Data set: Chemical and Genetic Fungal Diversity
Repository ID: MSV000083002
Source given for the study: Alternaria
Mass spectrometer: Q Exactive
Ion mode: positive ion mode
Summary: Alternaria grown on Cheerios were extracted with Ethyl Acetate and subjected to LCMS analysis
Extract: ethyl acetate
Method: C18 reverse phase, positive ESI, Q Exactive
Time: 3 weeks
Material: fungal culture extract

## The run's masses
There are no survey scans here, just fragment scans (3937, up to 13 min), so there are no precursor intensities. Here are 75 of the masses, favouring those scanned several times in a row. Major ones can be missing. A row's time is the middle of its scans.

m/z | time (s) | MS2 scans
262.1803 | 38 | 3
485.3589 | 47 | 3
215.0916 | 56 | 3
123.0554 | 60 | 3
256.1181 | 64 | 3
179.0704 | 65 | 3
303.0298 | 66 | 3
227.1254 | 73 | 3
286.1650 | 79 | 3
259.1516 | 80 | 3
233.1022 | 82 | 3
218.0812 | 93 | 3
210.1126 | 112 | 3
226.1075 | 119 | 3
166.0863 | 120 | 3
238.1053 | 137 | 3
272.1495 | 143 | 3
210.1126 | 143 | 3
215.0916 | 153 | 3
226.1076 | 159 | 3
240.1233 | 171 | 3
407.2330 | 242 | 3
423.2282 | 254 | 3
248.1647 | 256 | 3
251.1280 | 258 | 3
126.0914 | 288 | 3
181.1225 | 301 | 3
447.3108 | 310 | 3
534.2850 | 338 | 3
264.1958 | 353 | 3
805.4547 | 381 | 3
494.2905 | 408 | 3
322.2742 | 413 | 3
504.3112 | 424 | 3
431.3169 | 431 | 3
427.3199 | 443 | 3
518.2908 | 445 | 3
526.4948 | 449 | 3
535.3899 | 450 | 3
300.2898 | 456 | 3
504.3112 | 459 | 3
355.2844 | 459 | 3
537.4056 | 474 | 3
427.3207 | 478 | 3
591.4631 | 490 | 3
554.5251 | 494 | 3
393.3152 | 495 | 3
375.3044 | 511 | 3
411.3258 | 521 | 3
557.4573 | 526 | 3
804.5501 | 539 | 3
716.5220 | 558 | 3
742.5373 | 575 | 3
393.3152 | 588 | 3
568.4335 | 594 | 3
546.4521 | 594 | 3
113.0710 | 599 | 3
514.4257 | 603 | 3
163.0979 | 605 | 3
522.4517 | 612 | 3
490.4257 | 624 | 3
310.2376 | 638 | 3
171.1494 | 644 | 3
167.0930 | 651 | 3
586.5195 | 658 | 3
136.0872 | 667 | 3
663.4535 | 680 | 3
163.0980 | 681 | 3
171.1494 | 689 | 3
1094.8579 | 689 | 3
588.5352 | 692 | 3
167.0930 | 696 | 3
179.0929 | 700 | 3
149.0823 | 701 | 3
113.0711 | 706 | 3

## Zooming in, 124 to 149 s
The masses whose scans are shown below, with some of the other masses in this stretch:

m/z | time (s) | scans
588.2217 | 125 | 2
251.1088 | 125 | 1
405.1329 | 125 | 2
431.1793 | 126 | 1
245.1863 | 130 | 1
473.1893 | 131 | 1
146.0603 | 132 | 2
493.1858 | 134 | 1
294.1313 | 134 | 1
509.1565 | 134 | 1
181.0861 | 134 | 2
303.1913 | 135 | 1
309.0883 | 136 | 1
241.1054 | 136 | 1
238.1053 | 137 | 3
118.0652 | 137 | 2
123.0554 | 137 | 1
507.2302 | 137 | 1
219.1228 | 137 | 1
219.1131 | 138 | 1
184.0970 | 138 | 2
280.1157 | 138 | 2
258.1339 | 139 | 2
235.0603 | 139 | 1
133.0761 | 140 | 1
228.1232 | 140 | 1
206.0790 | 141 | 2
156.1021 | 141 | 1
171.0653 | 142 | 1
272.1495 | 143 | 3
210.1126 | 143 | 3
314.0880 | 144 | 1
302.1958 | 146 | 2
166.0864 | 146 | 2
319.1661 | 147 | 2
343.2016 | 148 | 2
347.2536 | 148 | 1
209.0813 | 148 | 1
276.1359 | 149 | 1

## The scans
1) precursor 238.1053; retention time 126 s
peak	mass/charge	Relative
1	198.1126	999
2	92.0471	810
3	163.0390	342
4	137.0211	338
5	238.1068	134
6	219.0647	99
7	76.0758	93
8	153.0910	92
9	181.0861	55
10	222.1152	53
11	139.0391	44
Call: Ion formula probably C10H17NNaO4+. Confidence 0.63.
Fragment ions: m/z 76.0758 C3H10NO+ loss of C7H7NaO3 | m/z 92.0471 C4H7NNa+ loss of C6H10O4 | m/z 137.0211 C5H6NaO3+ loss of C5H11NO | m/z 139.0391 C7H7O3+ | m/z 153.0910 C9H13O2+ loss of CH4NNaO2 | m/z 181.0861 C10H13O3+ | m/z 198.1126 C10H16NO3+ loss of HNaO | m/z 238.1068 precursor

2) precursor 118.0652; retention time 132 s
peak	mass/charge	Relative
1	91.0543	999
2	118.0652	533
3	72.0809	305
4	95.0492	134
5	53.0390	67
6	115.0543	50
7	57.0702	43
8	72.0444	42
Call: The ion is C8H8N+. Confidence 1.00.
Fragment ions: m/z 53.0390 C4H5+ loss of C4H3N | m/z 91.0543 C7H7+ loss of HCN | m/z 118.0652 precursor

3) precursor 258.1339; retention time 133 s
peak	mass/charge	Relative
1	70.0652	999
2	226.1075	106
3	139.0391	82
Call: Ion C12H20NO5+, likely [M+H]+ of C12H19NO5; structure open. Confidence 0.71.
Fragment ions: m/z 70.0652 C4H8N+ loss of C8H12O5 | m/z 139.0391 C7H7O3+ loss of C5H13NO2 | m/z 226.1075 C11H16NO4+ loss of CH4O

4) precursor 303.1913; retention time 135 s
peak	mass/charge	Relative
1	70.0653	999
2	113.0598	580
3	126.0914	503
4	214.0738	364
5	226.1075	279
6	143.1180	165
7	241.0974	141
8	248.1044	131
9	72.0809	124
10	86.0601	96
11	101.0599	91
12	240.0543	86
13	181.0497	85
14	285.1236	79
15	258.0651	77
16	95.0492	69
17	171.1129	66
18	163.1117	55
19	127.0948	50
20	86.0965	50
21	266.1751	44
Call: Ion formula probably C14H27N2O5+. Confidence 0.76.
Fragment ions: m/z 70.0653 C4H8N+ | m/z 72.0809 C4H10N+ | m/z 86.0601 C4H8NO+ | m/z 86.0965 C5H12N+ | m/z 95.0492 C6H7O+ | m/z 101.0599 C5H9O2+ | m/z 113.0598 C6H9O2+ loss of C8H18N2O3 | m/z 126.0914 C7H12NO+ loss of C7H15NO4 | m/z 143.1180 C7H15N2O+ loss of C7H12O4 | m/z 163.1117 C11H15O+ | m/z 171.1129 C8H15N2O2+ loss of C6H12O3 | m/z 226.1075 C11H16NO4+

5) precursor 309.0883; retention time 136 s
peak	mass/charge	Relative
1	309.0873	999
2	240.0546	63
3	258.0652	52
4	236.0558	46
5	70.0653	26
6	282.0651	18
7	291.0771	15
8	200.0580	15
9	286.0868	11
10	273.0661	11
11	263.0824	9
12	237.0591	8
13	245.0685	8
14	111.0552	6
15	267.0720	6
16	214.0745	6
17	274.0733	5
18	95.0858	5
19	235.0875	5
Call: Losses from the precursor: H2O to 291.0771, 2 H2O to 273.0661, CH2O2 to 263.0824. Candidate ion formulas, none certain: C14H14FN2O5+ 0.56. Top candidate: [M+H]+ of C14H13FN2O5. Under C14H14FN2O5+: peaks explained: 291.0771 C14H12FN2O4+, 263.0824 C13H12FN2O3+, 236.0558 C11H10NO5+, 235.0875 C12H12FN2O2+, 111.0552 C5H7N2O+, 95.0858 C7H11+, 70.0653 C4H8N+. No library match.

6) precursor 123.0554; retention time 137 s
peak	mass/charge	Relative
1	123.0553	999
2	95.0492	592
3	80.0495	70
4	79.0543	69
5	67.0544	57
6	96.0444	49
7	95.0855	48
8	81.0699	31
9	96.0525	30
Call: The ion is C6H7N2O+.

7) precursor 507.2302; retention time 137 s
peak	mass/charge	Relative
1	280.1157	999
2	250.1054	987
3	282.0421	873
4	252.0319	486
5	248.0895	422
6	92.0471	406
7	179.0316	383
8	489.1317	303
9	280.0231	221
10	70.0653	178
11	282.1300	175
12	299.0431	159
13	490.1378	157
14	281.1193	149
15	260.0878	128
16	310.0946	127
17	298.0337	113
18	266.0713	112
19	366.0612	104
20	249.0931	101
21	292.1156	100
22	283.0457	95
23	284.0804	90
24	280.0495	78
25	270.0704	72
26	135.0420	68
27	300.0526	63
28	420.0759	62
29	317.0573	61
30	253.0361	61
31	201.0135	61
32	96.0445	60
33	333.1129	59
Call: Fragments with one fitting formula: 96.0445 C5H6NO+, 70.0653 C4H8N+. Possible markers: 70.0653 (proline immonium). Formula: undetermined. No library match.

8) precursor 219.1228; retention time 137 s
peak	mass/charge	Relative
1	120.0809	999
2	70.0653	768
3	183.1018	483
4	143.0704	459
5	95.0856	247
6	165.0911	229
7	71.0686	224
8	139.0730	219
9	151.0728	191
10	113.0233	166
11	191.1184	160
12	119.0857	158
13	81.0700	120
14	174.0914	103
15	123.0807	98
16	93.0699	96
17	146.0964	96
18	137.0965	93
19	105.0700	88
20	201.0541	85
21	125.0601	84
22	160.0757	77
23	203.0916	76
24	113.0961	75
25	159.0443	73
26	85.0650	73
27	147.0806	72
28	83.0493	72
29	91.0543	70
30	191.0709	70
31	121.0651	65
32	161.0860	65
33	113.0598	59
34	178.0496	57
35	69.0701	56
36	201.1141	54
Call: Losses from the precursor: 2 H2O to 183.1018, 3 H2O to 165.0911. Fragments with one fitting formula: 146.0964 C10H12N+, 143.0704 C7H11O3+, 120.0809 C8H10N+, 113.0961 C7H13O+, 113.0598 C6H9O2+, 95.0856 C7H11+, 85.0650 C5H9O+, 83.0493 C5H7O+, 81.0700 C6H9+, 70.0653 C4H8N+, 69.0701 C5H9+. Possible markers: 120.0809 (phenylalanine immonium), 70.0653 (proline immonium). Formula: undetermined. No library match.

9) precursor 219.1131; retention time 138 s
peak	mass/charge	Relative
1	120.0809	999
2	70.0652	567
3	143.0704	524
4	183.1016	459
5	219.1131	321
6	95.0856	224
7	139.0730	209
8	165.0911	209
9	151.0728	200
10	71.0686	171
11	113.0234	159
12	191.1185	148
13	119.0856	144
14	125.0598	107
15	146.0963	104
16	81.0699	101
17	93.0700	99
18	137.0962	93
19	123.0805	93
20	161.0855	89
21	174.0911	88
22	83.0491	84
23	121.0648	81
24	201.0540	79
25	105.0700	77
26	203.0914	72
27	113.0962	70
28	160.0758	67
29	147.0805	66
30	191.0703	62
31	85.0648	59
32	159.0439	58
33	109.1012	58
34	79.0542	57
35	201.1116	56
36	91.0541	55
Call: Ion C12H15N2O2+, likely [M+H]+ of C12H14N2O2; structure open. Confidence 0.81.
Fragment ions: m/z 70.0652 C4H8N+ loss of C8H7NO2 | m/z 79.0542 C6H7+ loss of C6H8N2O2 | m/z 81.0699 C6H9+ loss of C6H6N2O2 | m/z 83.0491 C5H7O+ loss of C7H8N2O | m/z 85.0648 C5H9O+ loss of C7H6N2O | m/z 91.0541 C7H7+ loss of C5H8N2O2 | m/z 93.0700 C7H9+ loss of C5H6N2O2 | m/z 95.0856 C7H11+ loss of C5H4N2O2 | m/z 105.0700 C8H9+ loss of C4H6N2O2 | m/z 109.1012 C8H13+ loss of C4H2N2O2 | m/z 119.0856 C9H11+ loss of C3H4N2O2 | m/z 120.0809 C8H10N+ loss of C4H5NO2 | m/z 121.0648 C8H9O+ loss of C4H6N2O | m/z 123.0805 C8H11O+ loss of C4H4N2O | m/z 125.0598 C7H9O2+ loss of C5H6N2 | m/z 137.0962 C9H13O+ loss of C3H2N2O | m/z 146.0963 C10H12N+ loss of C2H3NO2 | m/z 147.0805 C10H11O+ loss of C2H4N2O | m/z 159.0439 C10H7O2+ loss of C2H8N2 | m/z 160.0758 C10H10NO+ loss of C2H5NO | m/z 165.0911 C10H13O2+ loss of C2H2N2 | m/z 174.0911 C11H12NO+ loss of CH3NO | m/z 191.1185 C11H15N2O+ loss of CO | m/z 219.1131 precursor

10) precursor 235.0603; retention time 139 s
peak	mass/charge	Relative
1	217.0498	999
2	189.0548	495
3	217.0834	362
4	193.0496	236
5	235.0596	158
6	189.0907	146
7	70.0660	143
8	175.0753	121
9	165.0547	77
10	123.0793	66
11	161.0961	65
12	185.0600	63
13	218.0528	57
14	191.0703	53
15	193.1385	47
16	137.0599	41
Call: Losses from the precursor: H2O to 217.0498, C2H2O to 193.0496, CH2O2 to 189.0548. Formula: undetermined. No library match.

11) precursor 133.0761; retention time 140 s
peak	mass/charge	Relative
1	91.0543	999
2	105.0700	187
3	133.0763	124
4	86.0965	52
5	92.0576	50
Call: Ion C8H9N2+, likely [M+H]+ of C8H8N2; structure open. Confidence 0.94. Class: Benzene and substituted derivatives.
Fragment ions: m/z 91.0543 C7H7+ loss of CH2N2 | m/z 133.0763 precursor
Ranked candidates for C8H8N2 [M+H]+: 0.35 benzylcyanamide, N#CNCc1ccccc1 | 0.65 not listed

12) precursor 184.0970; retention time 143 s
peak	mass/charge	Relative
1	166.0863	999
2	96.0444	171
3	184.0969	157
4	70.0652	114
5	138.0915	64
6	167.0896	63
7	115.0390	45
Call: Ion C9H14NO3+, likely [M+H]+ of C9H13NO3; structure open. Confidence 0.77.
Fragment ions: m/z 70.0652 C4H8N+ loss of C5H6O3 | m/z 96.0444 C5H6NO+ loss of C4H8O2 | m/z 115.0390 C5H7O3+ loss of C4H7N | m/z 138.0915 C8H12NO+ loss of CH2O2 | m/z 166.0863 C9H12NO2+ loss of H2O | m/z 184.0969 precursor
Ranked candidates for C9H13NO3 [M+H]+: 0.16 3-Aipta, CC(=O)C1=C(O)C(C(C)C)NC1=O | 0.84 not listed

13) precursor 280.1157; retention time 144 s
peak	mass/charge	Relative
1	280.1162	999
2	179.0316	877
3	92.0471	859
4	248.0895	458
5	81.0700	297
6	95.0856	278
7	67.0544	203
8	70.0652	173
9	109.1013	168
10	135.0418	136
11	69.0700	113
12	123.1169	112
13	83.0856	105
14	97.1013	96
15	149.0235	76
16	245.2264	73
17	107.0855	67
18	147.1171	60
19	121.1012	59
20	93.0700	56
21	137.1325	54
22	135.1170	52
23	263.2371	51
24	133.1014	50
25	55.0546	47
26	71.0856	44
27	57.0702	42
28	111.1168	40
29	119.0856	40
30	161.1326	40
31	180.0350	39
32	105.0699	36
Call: Comes out with scan 3, and together they fit one molecule, C12H19NO5, as [M+H]+ there and [M+Na]+ here. The ion is then C12H19NNaO5+.
Fragment ions: m/z 55.0546 C4H7+ | m/z 57.0702 C4H9+ | m/z 67.0544 C5H7+ | m/z 69.0700 C5H9+ | m/z 70.0652 C4H8N+ | m/z 71.0856 C5H11+ | m/z 81.0700 C6H9+ loss of C6H10NNaO5 | m/z 83.0856 C6H11+ loss of C6H8NNaO5 | m/z 92.0471 C4H7NNa+ loss of C8H12O5 | m/z 93.0700 C7H9+ loss of C5H10NNaO5 | m/z 95.0856 C7H11+ loss of C5H8NNaO5 | m/z 97.1013 C7H13+ loss of C5H6NNaO5 | m/z 105.0699 C8H9+ loss of C4H10NNaO5 | m/z 107.0855 C8H11+ loss of C4H8NNaO5 | m/z 109.1013 C8H13+ loss of C4H6NNaO5 | m/z 111.1168 C8H15+ loss of C4H4NNaO5 | m/z 119.0856 C9H11+ loss of C3H8NNaO5 | m/z 121.1012 C9H13+ loss of C3H6NNaO5 | m/z 123.1169 C9H15+ loss of C3H4NNaO5 | m/z 133.1014 C10H13+ loss of C2H6NNaO5 | m/z 135.0418 C6H8NaO2+ loss of C6H11NO3 | m/z 135.1170 C10H15+ loss of C2H4NNaO5 | m/z 137.1325 C10H17+ loss of C2H2NNaO5 | m/z 147.1171 C11H15+ loss of CH4NNaO5 | m/z 149.0235 C8H5O3+ | m/z 179.0316 C7H8NaO4+ loss of C5H11NO | m/z 248.0895 C11H15NNaO4+ loss of CH4O | m/z 280.1162 precursor

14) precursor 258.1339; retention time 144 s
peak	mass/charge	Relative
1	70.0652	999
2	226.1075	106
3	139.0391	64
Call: Ion C12H20NO5+, likely [M+H]+ of C12H19NO5; structure open. Confidence 0.71.
Fragment ions: m/z 70.0652 C4H8N+ loss of C8H12O5 | m/z 139.0391 C7H7O3+ loss of C5H13NO2 | m/z 226.1075 C11H16NO4+ loss of CH4O

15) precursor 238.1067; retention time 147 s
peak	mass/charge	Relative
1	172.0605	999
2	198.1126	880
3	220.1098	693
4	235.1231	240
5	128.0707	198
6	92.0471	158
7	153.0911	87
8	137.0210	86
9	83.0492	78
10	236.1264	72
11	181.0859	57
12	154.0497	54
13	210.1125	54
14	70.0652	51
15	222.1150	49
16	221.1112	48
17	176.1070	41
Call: Ion formula probably C12H16NO4+. Confidence 0.80.
Fragment ions: m/z 70.0652 C4H8N+ loss of C8H8O4 | m/z 83.0492 C5H7O+ loss of C7H9NO3 | m/z 128.0707 C6H10NO2+ loss of C6H6O2 | m/z 153.0911 C9H13O2+ loss of C3H3NO2 | m/z 154.0497 C7H8NO3+ loss of C5H8O | m/z 172.0605 C7H10NO4+ loss of C5H6 | m/z 176.1070 C11H14NO+ loss of CH2O3 | m/z 181.0859 C10H13O3+ loss of C2H3NO | m/z 210.1125 C11H16NO3+ loss of CO

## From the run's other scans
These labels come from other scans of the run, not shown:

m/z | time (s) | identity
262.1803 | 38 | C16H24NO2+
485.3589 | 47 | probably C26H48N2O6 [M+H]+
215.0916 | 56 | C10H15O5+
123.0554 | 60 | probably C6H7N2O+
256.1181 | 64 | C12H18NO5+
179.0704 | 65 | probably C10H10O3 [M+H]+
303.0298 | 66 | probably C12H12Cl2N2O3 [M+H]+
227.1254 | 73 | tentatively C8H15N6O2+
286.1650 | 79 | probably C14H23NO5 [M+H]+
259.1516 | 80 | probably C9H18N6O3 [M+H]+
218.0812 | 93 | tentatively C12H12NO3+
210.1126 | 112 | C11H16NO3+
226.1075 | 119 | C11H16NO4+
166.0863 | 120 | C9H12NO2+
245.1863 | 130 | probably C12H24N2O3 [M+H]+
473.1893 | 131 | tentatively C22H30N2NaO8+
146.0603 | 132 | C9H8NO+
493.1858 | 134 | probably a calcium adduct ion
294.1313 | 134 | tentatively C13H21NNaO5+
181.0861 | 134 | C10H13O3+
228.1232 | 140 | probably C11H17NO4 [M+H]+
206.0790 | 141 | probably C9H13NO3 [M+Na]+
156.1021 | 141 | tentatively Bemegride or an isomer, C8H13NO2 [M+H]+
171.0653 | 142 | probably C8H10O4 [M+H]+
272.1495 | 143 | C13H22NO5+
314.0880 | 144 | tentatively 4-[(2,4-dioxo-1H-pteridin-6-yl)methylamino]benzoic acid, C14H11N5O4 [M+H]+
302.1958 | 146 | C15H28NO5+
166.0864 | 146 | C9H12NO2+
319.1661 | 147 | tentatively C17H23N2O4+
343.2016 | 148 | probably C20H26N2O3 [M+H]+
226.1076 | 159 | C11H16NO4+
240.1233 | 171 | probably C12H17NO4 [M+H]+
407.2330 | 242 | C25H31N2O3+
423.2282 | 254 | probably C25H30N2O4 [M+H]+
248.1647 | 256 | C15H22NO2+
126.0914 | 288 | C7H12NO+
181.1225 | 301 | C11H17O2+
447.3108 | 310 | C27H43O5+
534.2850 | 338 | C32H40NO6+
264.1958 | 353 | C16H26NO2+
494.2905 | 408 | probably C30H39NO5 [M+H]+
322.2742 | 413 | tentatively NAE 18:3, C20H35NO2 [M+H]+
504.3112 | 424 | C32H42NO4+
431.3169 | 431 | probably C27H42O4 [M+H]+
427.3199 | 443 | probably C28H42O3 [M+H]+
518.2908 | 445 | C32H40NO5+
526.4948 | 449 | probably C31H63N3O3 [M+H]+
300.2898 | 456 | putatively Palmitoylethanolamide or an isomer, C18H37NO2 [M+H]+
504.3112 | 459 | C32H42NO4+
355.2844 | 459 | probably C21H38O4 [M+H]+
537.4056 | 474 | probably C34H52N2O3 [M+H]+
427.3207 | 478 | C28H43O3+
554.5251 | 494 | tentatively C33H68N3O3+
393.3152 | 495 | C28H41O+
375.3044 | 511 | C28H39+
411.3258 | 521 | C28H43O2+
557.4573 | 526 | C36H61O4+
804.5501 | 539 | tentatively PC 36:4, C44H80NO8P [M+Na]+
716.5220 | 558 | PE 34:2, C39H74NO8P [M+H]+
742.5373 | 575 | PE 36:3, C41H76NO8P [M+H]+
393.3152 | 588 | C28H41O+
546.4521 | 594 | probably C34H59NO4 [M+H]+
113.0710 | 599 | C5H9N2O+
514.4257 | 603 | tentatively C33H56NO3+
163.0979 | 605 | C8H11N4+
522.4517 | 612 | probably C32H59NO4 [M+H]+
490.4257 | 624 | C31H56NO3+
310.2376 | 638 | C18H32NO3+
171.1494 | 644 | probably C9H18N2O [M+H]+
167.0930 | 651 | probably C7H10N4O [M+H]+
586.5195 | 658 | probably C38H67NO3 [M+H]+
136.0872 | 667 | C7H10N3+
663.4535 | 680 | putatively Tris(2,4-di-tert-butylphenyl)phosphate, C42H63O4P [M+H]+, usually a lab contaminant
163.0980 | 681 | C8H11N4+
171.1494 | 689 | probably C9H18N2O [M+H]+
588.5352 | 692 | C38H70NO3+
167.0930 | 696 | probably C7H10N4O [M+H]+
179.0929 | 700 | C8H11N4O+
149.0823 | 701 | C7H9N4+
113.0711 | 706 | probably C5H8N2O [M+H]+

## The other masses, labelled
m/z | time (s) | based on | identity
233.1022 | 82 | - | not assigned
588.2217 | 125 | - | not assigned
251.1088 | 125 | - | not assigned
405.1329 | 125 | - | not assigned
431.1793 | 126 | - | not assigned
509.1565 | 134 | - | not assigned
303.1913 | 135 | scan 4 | tentatively C14H27N2O5+
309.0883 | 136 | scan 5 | not assigned
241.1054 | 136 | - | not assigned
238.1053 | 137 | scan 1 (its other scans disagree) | tentatively C10H17NNaO4+
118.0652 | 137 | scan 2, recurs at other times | C8H8N+ (perhaps background, or a peak's tail)
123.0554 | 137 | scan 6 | probably C6H7N2O+
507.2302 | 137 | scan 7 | not assigned
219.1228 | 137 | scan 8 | not assigned
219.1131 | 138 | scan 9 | probably C12H14N2O2 [M+H]+
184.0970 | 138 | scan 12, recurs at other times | probably C9H13NO3 [M+H]+ (perhaps background, or a peak's tail)
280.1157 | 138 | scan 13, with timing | probably [M+Na]+ of the molecule that gives 258.1339 (C12H19NO5)
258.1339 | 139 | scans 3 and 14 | probably C12H19NO5 [M+H]+
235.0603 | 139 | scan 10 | not assigned
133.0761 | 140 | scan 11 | probably C8H8N2 [M+H]+
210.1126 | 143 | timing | probably [M+H-H2O]+ of the molecule that gives 228.1232 (C11H17NO4)
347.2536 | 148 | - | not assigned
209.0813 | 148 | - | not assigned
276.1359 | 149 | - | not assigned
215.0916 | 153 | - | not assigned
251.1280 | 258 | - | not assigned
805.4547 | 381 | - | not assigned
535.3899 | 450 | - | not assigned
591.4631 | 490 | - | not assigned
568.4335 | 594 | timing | probably [M+Na]+ of the molecule that gives 546.4521 (C34H59NO4)
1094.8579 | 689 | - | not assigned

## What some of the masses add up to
- At 139 s, 2 masses probably come from one molecule, C12H19NO5: 258.1339 [M+H]+ and 280.1157 [M+Na]+.
- At 140 s, 2 masses probably come from one molecule, C11H17NO4: 228.1232 [M+H]+ and 210.1126 [M+H-H2O]+.
- At 594 s, 2 masses probably come from one molecule, C34H59NO4: 546.4521 [M+H]+ and 568.4335 [M+Na]+.